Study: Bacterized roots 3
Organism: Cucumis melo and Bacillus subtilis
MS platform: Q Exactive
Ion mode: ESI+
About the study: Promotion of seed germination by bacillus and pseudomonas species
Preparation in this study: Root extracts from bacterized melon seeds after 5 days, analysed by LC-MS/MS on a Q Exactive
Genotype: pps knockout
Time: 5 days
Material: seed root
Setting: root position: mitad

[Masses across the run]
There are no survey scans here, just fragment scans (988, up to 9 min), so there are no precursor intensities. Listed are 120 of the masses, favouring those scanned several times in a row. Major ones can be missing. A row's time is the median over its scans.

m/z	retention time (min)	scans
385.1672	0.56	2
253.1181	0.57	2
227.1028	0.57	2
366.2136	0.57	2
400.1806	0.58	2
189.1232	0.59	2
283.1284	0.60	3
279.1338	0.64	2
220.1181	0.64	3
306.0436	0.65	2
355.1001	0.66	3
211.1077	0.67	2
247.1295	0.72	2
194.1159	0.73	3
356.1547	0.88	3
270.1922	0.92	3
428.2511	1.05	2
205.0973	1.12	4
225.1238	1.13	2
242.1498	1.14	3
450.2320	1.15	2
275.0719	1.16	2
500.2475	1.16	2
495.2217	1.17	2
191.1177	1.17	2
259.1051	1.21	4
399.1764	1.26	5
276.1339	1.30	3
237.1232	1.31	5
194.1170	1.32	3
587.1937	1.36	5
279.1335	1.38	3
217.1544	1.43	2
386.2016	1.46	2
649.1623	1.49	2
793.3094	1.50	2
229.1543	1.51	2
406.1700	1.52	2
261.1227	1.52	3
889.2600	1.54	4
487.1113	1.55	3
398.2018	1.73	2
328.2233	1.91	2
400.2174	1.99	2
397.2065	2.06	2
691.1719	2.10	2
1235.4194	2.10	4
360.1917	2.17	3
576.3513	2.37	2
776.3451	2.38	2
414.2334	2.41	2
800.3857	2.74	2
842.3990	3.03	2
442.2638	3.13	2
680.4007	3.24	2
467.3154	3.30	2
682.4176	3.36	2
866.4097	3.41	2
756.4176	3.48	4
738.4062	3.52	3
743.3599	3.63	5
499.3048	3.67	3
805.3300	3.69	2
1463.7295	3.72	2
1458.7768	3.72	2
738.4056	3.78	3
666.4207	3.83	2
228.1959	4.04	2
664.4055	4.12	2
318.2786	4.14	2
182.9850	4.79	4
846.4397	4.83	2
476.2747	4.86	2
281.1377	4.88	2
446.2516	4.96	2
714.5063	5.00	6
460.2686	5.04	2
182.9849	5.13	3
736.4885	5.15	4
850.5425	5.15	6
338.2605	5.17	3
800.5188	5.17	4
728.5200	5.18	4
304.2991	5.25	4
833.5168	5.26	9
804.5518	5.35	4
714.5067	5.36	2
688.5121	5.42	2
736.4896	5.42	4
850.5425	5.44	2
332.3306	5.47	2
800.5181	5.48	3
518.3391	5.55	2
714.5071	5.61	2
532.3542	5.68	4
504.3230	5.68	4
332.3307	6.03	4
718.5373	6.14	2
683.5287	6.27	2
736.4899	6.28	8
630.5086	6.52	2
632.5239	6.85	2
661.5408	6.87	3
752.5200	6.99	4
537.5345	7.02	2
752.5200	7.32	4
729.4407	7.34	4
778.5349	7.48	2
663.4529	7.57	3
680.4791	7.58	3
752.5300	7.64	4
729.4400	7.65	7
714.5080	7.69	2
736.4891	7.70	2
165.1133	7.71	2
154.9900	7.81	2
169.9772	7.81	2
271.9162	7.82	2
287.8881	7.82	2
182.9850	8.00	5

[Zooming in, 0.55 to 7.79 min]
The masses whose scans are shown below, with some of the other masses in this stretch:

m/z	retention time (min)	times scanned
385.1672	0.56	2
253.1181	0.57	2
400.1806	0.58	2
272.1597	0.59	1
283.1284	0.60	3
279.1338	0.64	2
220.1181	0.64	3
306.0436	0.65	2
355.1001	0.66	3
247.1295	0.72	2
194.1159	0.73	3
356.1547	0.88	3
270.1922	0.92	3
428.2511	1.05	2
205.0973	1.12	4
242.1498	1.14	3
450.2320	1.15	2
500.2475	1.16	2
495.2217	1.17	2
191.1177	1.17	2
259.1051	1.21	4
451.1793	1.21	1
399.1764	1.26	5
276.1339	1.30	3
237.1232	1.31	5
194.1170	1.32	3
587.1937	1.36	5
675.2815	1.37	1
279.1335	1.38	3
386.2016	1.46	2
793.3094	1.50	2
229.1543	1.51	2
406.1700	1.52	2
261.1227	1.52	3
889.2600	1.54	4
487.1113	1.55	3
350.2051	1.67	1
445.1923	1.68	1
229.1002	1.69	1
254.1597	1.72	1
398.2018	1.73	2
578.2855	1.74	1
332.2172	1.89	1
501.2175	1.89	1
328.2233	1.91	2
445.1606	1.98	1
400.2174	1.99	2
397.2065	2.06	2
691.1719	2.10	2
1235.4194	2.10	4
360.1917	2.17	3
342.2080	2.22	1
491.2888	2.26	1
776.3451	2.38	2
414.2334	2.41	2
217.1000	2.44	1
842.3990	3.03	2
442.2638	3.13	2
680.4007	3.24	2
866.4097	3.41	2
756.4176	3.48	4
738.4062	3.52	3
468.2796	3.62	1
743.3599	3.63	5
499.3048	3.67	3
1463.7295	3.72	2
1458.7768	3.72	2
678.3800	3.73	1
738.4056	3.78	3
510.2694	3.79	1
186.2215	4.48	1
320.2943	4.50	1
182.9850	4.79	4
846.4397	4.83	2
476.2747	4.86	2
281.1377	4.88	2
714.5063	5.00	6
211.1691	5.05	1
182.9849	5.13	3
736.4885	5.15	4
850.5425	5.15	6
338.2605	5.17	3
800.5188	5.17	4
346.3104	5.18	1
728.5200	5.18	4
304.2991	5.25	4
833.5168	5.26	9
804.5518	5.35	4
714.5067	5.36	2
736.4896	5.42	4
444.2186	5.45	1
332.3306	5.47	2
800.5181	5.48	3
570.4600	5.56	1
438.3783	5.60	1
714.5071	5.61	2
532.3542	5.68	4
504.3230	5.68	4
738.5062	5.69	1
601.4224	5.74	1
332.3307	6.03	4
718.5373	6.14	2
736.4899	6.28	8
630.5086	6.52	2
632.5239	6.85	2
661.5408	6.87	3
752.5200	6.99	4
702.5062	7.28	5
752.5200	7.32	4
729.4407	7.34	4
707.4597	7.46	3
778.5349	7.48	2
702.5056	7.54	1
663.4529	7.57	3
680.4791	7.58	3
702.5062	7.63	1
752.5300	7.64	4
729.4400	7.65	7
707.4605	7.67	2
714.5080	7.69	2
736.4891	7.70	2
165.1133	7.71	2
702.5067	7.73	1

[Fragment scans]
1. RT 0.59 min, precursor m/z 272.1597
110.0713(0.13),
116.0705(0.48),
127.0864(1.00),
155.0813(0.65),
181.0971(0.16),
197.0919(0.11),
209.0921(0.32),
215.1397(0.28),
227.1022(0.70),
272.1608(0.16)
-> Neutral losses: C2H7N to 227.1022, C3H9NO2 to 181.0971. [M+H]+ of C12H21N3O4; probably Gly-Pro-Val, CC(C)C(NC(=O)C1CCCN1C(=O)CN)C(=O)O or a near isomer. Confidence 0.70.

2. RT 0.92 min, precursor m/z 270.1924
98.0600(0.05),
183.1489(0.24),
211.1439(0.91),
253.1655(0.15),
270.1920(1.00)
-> Neutral losses: NH3 to 253.1655. [M+H]+ of C12H23N5O2; a weak lead is cyclo(L-Leu-Arg), CC(C)CC1NC(=O)C(CCCNC(=N)N)NC1=O or something close to it. Confidence 0.51.
Candidates for C12H23N5O2 [M+H]+, with the chance of each:
- 0.36 cyclo(L-Leu-Arg), CC(C)CC1NC(=O)C(CCCNC(=N)N)NC1=O
- 0.08 CCC(C)C1NC(=O)C(CCCNC(=N)N)NC1=O (in silico)
- 0.56 none of these

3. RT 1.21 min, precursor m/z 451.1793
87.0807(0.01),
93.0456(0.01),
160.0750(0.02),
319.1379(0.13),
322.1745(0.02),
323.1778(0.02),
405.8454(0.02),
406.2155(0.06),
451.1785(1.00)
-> Neutral losses: C5H8O4 to 319.1379. Small ions: 87.0807 C5H11O+.

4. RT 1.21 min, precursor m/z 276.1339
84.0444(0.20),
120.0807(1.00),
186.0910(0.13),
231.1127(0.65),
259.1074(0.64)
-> Ion formula C14H18N3O3+; adduct and structure open. Confidence 1.00.

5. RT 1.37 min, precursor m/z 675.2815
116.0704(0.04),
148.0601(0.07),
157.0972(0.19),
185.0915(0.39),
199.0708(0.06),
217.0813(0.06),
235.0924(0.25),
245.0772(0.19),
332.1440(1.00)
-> C27H43N6O14+; most likely C27H42N6O14 as [M+H]+. No structure assigned. Confidence 0.96.

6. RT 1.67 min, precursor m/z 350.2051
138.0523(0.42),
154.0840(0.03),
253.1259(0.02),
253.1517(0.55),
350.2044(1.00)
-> C16H29N3NaO4+; most likely C16H29N3O4 as [M+Na]+. No structure assigned. Confidence 0.99. Class: Carboxylic acids and derivatives.
Candidates for C16H29N3O4 [M+Na]+, with the chance of each:
- 0.22 Val-Leu-Pro, CC(C)CC(NC(=O)C(N)C(C)C)C(=O)N1CCCC1C(=O)O
- 0.14 Val-Ile-Pro, CCC(C)C(NC(=O)C(N)C(C)C)C(=O)N1CCCC1C(=O)O
- 0.64 none of these

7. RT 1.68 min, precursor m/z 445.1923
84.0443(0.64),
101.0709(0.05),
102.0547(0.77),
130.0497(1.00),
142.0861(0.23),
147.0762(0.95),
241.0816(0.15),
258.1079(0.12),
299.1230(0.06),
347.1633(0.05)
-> Probably not a sample metabolite as such: magnesium adduct ion, MgC16H36NO9Cl+. Confidence 0.55.

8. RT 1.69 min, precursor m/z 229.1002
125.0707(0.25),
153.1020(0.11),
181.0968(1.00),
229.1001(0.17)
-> Neutral losses: CH4S to 181.0968. [M+H]+ of C10H16N2O2S; a weak lead is cyclo(methionylpropyl), CSCCC1NC(=O)C2CCCN2C1=O or something close to it. Confidence 0.59.

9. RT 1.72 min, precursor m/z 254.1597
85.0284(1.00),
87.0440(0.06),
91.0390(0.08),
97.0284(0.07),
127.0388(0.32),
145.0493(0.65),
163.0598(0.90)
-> C10H24NO6+; most likely C10H20O6 as [M+NH4]+. No structure assigned.

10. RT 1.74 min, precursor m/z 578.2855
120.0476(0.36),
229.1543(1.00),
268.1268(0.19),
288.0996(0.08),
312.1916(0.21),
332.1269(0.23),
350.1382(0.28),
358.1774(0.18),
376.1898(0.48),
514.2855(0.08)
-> Ion formula probably C24H44N5O9S+. Confidence 0.59.

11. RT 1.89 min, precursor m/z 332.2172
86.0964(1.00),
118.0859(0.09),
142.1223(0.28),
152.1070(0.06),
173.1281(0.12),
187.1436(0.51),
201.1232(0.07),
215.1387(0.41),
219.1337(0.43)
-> [M+H]+ of C15H29N3O5; a weak lead is Ile-Thr-Val, CCC(C)C(N)C(=O)NC(C(=O)NC(C(=O)O)C(C)C)C(C)O or something close to it. Confidence 0.52.
Candidates for C15H29N3O5 [M+H]+, with the chance of each:
- 0.41 Ile-Thr-Val, CCC(C)C(N)C(=O)NC(C(=O)NC(C(=O)O)C(C)C)C(C)O
- 0.07 Leu-Thr-Val, CC(C)CC(N)C(=O)NC(C(=O)NC(C(=O)O)C(C)C)C(C)O
- 0.52 none of these

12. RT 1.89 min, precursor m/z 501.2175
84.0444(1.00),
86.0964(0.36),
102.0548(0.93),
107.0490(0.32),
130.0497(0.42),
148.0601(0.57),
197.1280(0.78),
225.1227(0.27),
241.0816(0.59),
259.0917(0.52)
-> C21H33N4O10+; most likely C21H32N4O10 as [M+H]+. No structure assigned. Confidence 0.86.
Candidates for C21H32N4O10 [M+H]+, with the chance of each:
- 0.13 CC(C)CC(NC(=O)C1CCC(=O)N1)C(=O)NC(CCC(=O)O)C(=O)NC(CCC(=O)O)C(=O)O (in silico)
- 0.05 CCC(C)C(NC(=O)C1CCC(=O)N1)C(=O)NC(CCC(=O)O)C(=O)NC(CCC(=O)O)C(=O)O (in silico)
- 0.82 none of these

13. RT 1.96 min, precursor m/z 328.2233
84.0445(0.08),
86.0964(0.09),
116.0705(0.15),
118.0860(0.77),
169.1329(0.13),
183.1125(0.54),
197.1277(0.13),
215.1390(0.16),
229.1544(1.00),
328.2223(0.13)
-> C16H30N3O4+; most likely C16H29N3O4 as [M+H]+. No structure assigned. Confidence 0.99.
Candidates for C16H29N3O4 [M+H]+, with the chance of each:
- 0.29 CCC(C)C(NC(=O)C1CCCN1C(=O)C(N)C(C)C)C(=O)O
- 0.26 Diprotin B, CC(C)CC(NC(=O)C1CCCN1C(=O)C(N)C(C)C)C(=O)O
- 0.05 Ile-Pro-Val, CCC(C)C(N)C(=O)N1CCCC1C(=O)NC(C(=O)O)C(C)C
- 0.40 none of these

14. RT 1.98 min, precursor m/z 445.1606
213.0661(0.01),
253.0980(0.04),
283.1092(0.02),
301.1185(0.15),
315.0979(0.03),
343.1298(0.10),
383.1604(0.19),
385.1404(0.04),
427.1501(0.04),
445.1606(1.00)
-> Likely metal adduct ion. Confidence 0.72.

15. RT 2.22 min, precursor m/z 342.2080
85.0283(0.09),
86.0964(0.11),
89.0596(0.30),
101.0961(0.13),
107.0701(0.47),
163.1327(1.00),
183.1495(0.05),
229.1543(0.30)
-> Small ions: 163.1327 C8H19O3+, 107.0701 C4H11O3+, 101.0961 C6H13O+, 89.0596 C4H9O2+, 86.0964 C5H12N+. Possible markers: 89.0596 (polyethylene glycol unit).

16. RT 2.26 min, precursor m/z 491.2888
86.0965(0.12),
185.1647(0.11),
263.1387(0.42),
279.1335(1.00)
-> Ion formula probably C25H39N4O6+. This scan alone may not settle the call. Confidence 0.56.

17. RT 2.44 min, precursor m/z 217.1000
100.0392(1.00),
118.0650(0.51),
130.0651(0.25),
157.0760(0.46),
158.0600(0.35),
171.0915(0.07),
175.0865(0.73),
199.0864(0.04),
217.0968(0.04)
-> Small ions: 100.0392 C4H6NO2+.

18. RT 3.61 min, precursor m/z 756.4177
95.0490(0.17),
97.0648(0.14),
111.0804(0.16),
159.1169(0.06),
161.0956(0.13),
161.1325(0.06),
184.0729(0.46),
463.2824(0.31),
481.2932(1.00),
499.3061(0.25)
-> The ion is best explained as C38H62NO14+.

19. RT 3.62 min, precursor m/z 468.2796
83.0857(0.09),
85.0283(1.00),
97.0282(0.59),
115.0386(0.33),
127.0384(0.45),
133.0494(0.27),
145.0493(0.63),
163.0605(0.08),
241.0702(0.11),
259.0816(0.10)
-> C21H42NO10+; most likely C21H38O10 as [M+NH4]+. No structure assigned. Confidence 0.97.

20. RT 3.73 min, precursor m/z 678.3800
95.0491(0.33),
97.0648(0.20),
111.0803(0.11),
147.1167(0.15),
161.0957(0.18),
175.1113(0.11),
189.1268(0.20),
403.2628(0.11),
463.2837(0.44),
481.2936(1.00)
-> C36H56NO11+; most likely C36H52O11 as [M+NH4]+. No structure assigned. Confidence 0.99.

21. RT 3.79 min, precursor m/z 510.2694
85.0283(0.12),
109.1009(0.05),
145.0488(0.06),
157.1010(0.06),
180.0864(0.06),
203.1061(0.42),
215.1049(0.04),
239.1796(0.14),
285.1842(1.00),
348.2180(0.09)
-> C26H40NO9+; most likely C26H36O9 as [M+NH4]+. No structure assigned. Confidence 0.99.
Candidates for C26H36O9 [M+NH4]+, with the chance of each:
- 0.19 CC(C(=O)O)c1ccc2c(c1)CCC1C(C)(C(=O)OC3OC(CO)C(O)C(O)C3O)CCCC21C (in silico)
- 0.81 none of these

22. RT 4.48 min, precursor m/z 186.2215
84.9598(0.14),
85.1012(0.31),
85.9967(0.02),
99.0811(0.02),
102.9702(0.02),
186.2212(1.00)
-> Ion formula C12H28N+; adduct and structure open. Confidence 0.99.

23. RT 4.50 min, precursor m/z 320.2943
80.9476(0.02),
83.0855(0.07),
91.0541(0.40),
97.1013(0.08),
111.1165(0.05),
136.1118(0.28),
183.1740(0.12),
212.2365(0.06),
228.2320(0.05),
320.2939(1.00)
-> C21H38NO+; most likely C21H38NO as [M]+. No structure assigned. Confidence 0.71.

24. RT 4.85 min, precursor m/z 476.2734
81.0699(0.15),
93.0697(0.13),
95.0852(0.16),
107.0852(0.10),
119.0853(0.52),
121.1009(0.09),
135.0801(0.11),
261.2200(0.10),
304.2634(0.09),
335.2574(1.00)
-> Ion formula C23H43NO7P+; adduct and structure open. Confidence 1.00.

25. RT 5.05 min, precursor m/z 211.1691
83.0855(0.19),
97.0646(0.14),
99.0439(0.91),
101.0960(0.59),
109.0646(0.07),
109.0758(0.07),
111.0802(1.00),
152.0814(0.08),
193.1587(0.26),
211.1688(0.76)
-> Ion formula C13H23O2+; adduct and structure open. Confidence 1.00.

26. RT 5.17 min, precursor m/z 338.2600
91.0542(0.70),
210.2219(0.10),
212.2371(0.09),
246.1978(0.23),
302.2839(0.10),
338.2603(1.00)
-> Ion formula C21H37ClN+; adduct and structure open. Confidence 1.00. Class: Benzene and substituted derivatives.

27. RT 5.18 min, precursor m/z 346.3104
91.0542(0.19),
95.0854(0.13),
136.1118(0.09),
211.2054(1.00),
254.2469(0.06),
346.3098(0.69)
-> C23H40NO+; most likely C23H40NO as [M]+. No structure assigned. Confidence 0.98.
Candidates for C23H40NO [M]+, with the chance of each:
- 0.17 CCCCCCCCCCC(=O)CCC[N+](C)(C)Cc1ccccc1 (in silico)
- 0.83 none of these

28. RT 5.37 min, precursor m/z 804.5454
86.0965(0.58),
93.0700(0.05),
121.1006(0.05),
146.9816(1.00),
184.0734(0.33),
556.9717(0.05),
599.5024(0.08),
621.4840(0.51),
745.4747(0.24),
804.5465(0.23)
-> C44H80NNaO8P+; most likely C44H80NO8P as [M+Na]+. No structure assigned. Confidence 0.94.

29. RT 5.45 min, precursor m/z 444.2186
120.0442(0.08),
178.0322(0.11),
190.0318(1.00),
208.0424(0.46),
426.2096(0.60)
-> C25H34NO4S+; most likely C25H33NO4S as [M+H]+. No structure assigned. Confidence 0.97.

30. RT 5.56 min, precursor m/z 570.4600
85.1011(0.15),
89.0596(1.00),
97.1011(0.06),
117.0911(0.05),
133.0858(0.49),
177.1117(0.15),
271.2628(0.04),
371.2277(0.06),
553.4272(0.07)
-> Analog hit: Polidocanol | CCCCCCCCCCCCOCCOCCOCCOCCOCCOCCOCCOCCOCCO | [M+NH4]+ | delta -30.0106 | -CH2O. That gives C29H60O9 ([M+NH4]+). The scaffold is a hypothesis.

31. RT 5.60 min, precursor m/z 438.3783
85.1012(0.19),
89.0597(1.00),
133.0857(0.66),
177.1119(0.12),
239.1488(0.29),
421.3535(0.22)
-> C23H52NO6+; most likely C23H48O6 as [M+NH4]+. No structure assigned. Confidence 0.98.

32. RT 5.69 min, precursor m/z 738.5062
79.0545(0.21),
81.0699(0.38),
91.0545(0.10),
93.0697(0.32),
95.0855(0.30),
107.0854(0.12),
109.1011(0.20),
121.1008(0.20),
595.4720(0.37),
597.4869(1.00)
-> Ion formula C41H73NO8P+; adduct and structure open. Confidence 1.00. Class: Glycerophospholipids.

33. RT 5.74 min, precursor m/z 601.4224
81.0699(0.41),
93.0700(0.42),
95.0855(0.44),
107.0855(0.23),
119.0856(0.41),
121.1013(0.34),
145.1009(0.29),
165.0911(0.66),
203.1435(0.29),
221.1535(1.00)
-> Ion formula C40H57O4+; adduct and structure open. Confidence 1.00.

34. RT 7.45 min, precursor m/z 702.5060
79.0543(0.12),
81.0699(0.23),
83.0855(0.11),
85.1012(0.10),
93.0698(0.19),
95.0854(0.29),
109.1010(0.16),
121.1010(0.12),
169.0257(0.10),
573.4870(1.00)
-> Ion formula C38H73NO8P+; adduct and structure open. Confidence 0.99.

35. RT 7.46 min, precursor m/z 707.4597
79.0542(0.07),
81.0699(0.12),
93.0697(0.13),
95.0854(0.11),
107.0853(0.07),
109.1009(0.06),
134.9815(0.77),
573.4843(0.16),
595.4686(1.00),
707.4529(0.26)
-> C38H69NaO8P+; most likely C38H69O8P as [M+Na]+. No structure assigned. Confidence 0.93.

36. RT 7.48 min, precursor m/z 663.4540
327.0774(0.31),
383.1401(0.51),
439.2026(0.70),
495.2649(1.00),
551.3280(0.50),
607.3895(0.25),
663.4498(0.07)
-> Ion formula C42H64O4P+; adduct and structure open. Confidence 0.99. Class: Organic phosphoric acids and derivatives.

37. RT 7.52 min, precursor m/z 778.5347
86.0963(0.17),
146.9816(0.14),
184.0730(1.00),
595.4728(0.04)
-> Ion formula C42H78NNaO8P+; adduct and structure open. Another ion of the same compound would help confirm this. Confidence 0.92.

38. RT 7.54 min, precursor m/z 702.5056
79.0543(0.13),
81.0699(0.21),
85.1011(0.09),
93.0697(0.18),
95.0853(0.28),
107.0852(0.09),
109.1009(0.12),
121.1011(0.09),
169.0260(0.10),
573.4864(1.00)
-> Ion formula C38H73NO8P+; adduct and structure open. Confidence 0.99. Class: Glycerophospholipids.

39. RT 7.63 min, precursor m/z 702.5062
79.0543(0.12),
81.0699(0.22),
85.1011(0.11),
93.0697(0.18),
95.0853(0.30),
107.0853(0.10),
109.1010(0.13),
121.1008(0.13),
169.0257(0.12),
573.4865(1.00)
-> Ion formula C38H73NO8P+; adduct and structure open. Confidence 0.99.

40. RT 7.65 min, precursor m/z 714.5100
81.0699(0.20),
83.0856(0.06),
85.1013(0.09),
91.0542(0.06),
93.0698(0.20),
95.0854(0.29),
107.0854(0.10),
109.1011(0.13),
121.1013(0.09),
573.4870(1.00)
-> [M+H]+ of PE 34:3, C39H72NO8P (rule-based lipid annotation).

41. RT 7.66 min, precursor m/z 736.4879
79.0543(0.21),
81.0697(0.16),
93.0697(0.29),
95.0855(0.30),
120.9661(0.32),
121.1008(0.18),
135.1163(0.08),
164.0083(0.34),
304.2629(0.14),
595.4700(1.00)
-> Elutes with scan 40, and together they fit one molecule, C39H72NO8P, as [M+H]+ there and [M+Na]+ here. The ion is then C39H72NNaO8P+.

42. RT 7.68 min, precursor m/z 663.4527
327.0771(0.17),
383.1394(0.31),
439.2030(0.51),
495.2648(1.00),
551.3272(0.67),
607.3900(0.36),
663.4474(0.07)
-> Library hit: Tris(2,4-di-tert-butylphenyl)phosphate; C42H63O4P; [M+H]+; C(C)(C)(C)c1ccc(OP(=O)(Oc2ccc(C(C)(C)C)cc2C(C)(C)C)Oc2ccc(C(C)(C)C)cc2C(C)(C)C)c(C(C)(C)C)c1.

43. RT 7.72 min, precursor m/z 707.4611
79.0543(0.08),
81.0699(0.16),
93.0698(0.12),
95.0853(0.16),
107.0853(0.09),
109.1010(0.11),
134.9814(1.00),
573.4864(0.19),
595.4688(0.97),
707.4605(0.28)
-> C38H69NaO8P+; most likely C38H69O8P as [M+Na]+. No structure assigned. Confidence 0.93. Class: Glycerophospholipids.

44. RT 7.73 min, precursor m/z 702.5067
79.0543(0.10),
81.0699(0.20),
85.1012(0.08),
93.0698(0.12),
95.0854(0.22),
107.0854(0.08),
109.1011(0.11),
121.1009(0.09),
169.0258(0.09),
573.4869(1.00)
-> Ion formula C38H73NO8P+; adduct and structure open. Confidence 0.99.

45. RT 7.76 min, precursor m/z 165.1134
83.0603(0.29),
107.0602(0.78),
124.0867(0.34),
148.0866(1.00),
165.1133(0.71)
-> Ion formula C8H13N4+; adduct and structure open. Confidence 1.00.

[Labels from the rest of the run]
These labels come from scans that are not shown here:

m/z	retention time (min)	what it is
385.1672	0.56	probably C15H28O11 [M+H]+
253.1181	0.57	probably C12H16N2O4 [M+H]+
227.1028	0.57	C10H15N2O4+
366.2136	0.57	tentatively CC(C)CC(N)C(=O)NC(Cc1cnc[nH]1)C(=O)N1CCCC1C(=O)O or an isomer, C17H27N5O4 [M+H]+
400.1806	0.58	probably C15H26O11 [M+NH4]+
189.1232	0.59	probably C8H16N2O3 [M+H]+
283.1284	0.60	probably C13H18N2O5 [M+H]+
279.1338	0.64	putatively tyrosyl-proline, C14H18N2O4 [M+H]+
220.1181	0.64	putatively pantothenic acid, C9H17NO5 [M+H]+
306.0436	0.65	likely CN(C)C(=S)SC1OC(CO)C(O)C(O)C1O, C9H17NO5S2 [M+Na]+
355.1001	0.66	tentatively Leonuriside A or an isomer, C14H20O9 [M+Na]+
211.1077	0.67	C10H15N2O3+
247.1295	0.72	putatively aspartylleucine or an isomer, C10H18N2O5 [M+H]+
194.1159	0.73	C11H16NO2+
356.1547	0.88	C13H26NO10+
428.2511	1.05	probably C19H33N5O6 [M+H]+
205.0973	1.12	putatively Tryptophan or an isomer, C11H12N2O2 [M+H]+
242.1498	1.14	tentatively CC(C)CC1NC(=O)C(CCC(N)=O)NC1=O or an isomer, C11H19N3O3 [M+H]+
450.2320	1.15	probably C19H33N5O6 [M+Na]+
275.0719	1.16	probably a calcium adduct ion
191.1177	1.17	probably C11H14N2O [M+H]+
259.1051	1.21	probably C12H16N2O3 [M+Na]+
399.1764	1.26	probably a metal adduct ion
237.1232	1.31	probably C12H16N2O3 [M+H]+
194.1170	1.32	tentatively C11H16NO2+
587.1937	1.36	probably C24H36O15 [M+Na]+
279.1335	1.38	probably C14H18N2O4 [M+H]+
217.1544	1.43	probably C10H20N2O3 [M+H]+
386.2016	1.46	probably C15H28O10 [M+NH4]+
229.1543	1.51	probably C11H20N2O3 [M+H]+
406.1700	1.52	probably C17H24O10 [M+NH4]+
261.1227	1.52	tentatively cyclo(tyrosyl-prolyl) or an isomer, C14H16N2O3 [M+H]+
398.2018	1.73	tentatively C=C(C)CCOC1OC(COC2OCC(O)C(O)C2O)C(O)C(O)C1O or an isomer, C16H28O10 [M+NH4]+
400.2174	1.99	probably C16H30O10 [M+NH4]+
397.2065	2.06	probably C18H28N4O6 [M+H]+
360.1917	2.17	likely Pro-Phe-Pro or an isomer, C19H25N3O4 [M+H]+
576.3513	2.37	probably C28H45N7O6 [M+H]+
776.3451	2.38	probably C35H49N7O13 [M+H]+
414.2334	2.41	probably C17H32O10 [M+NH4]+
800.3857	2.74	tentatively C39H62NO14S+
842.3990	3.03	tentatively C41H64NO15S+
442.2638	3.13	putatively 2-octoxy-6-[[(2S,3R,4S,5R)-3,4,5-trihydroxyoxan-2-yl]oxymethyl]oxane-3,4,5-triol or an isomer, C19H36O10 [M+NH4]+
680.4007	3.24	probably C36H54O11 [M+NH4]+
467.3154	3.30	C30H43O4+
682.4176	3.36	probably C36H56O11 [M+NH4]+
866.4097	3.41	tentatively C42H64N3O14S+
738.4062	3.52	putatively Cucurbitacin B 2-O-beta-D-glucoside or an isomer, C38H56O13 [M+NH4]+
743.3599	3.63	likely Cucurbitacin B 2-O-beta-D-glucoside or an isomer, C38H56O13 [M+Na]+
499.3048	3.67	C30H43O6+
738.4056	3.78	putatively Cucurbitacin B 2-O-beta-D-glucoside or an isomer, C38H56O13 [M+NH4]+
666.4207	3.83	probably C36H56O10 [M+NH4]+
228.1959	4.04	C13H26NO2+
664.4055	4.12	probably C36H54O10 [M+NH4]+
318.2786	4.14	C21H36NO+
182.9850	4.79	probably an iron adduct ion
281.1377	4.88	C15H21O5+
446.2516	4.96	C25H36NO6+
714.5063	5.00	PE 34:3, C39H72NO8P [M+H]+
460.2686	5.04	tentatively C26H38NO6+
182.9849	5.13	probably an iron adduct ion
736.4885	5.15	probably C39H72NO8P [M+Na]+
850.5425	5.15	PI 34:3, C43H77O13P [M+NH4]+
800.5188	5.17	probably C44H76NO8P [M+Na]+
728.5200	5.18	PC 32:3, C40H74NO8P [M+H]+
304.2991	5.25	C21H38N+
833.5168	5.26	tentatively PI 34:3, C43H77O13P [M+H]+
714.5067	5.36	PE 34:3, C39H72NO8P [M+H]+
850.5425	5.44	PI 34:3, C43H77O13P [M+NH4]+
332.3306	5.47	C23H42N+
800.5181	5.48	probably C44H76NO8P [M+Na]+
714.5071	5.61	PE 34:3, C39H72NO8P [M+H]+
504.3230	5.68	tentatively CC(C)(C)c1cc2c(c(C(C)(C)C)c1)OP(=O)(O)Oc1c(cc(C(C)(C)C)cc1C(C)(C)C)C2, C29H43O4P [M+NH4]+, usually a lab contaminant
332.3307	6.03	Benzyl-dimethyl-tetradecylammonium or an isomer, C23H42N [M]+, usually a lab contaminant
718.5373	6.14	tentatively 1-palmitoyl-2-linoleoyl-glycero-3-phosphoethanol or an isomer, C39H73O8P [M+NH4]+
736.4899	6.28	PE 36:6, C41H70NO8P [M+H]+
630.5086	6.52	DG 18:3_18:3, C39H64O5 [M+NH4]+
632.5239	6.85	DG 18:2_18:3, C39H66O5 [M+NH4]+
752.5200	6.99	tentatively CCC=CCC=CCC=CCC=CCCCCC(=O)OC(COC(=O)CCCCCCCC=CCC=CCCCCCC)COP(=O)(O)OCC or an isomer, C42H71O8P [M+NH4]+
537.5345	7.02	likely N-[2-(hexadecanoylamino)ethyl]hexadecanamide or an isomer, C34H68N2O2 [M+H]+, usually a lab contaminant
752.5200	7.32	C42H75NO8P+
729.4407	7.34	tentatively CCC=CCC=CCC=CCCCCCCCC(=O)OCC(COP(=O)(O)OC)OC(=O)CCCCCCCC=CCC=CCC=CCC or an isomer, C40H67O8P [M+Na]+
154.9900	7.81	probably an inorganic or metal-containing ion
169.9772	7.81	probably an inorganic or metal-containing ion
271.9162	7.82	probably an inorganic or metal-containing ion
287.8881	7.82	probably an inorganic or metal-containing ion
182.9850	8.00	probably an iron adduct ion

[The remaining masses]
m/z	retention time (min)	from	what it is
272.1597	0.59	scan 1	likely Gly-Pro-Val or an isomer, C12H21N3O4 [M+H]+
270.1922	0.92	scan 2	tentatively cyclo(L-Leu-Arg) or an isomer, C12H23N5O2 [M+H]+
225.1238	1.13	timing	probably [M+H-NH3]+ of the molecule that gives 242.1498 (tentatively CC(C)CC1NC(=O)C(CCC(N)=O)NC1=O or an isomer)
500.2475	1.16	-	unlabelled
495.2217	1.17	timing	probably [2M+Na]+ of the molecule that gives 259.1051 (C12H16N2O3)
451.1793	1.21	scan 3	unlabelled
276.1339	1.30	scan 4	C14H18N3O3+
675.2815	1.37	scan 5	probably C27H42N6O14 [M+H]+
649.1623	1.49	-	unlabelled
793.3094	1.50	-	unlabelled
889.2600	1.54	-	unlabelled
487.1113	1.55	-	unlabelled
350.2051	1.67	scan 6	probably C16H29N3O4 [M+Na]+
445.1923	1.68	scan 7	probably a magnesium adduct ion
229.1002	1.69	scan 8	tentatively cyclo(methionylpropyl) or an isomer, C10H16N2O2S [M+H]+
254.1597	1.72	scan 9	probably C10H20O6 [M+NH4]+
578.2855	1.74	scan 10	tentatively C24H44N5O9S+
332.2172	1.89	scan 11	tentatively Ile-Thr-Val or an isomer, C15H29N3O5 [M+H]+
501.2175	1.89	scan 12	probably C21H32N4O10 [M+H]+
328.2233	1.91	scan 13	probably C16H29N3O4 [M+H]+
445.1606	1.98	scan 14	probably a metal adduct ion
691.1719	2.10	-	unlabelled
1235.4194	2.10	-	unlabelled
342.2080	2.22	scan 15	unlabelled
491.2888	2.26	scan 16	tentatively C25H39N4O6+
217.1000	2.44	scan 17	unlabelled
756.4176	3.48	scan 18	C38H62NO14+
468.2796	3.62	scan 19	probably C21H38O10 [M+NH4]+
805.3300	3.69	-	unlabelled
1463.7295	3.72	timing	probably [2M+Na]+ of the molecule that gives 738.4056 (putatively Cucurbitacin B 2-O-beta-D-glucoside or an isomer)
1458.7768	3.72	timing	probably [2M+NH4]+ of the molecule that gives 738.4056 (putatively Cucurbitacin B 2-O-beta-D-glucoside or an isomer)
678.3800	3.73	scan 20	probably C36H52O11 [M+NH4]+
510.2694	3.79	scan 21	probably C26H36O9 [M+NH4]+
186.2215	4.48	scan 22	C12H28N+
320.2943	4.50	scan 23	probably C21H38NO [M]+
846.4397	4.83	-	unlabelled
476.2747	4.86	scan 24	C23H43NO7P+
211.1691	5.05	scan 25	C13H23O2+
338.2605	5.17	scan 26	C21H37ClN+
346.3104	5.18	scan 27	probably C23H40NO [M]+
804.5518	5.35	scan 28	probably C44H80NO8P [M+Na]+
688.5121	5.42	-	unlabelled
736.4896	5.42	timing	probably [M+Na]+ of the molecule that gives 714.5067 (PE 34:3)
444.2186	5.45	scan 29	probably C25H33NO4S [M+H]+
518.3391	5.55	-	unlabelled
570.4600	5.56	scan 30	probably C29H60O9 [M+NH4]+
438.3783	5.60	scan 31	probably C23H48O6 [M+NH4]+
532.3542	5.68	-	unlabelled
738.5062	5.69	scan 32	C41H73NO8P+
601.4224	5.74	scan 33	C40H57O4+
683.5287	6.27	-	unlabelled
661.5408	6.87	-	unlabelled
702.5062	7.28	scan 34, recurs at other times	C38H73NO8P+ (perhaps background, or a peak's tail)
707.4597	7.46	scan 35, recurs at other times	probably C38H69O8P [M+Na]+ (perhaps background, or a peak's tail)
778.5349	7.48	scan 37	probably C42H78NNaO8P+
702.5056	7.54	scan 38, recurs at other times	C38H73NO8P+ (perhaps background, or a peak's tail)
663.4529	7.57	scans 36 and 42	putatively Tris(2,4-di-tert-butylphenyl)phosphate, C42H63O4P [M+H]+, usually a lab contaminant
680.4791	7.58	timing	probably [M+NH4]+ of the molecule that gives 663.4529 (putatively Tris(2,4-di-tert-butylphenyl)phosphate), usually a lab contaminant
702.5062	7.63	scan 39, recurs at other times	C38H73NO8P+ (perhaps background, or a peak's tail)
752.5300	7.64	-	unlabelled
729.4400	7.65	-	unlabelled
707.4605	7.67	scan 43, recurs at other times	probably C38H69O8P [M+Na]+ (perhaps background, or a peak's tail)
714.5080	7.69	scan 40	PE 34:3, C39H72NO8P [M+H]+
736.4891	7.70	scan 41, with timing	probably [M+Na]+ of the molecule that gives 714.5080 (PE 34:3)
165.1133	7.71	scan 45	C8H13N4+
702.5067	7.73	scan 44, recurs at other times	C38H73NO8P+ (perhaps background, or a peak's tail)

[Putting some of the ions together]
- At 1.14 min, 2 masses probably come from one molecule, tentatively CC(C)CC1NC(=O)C(CCC(N)=O)NC1=O or an isomer (C11H19N3O3): 242.1498 [M+H]+ and 225.1238 [M+H-NH3]+.
- At 1.21 min, 2 masses probably come from one molecule, C12H16N2O3: 259.1051 [M+Na]+ and 495.2217 [2M+Na]+.
- At 3.78 min, 3 masses probably come from one molecule, putatively Cucurbitacin B 2-O-beta-D-glucoside or an isomer (C38H56O13): 738.4056 [M+NH4]+, 1463.7295 [2M+Na]+ and 1458.7768 [2M+NH4]+.
- At 5.36 min, 2 masses probably come from one molecule, PE 34:3 (C39H72NO8P): 714.5067 [M+H]+ and 736.4896 [M+Na]+.
- At 7.57 min, 2 masses probably come from one molecule, putatively Tris(2,4-di-tert-butylphenyl)phosphate (C42H63O4P), usually a lab contaminant: 663.4529 [M+H]+ and 680.4791 [M+NH4]+.
- At 7.69 min, 2 masses probably come from one molecule, PE 34:3 (C39H72NO8P): 714.5080 [M+H]+ and 736.4891 [M+Na]+.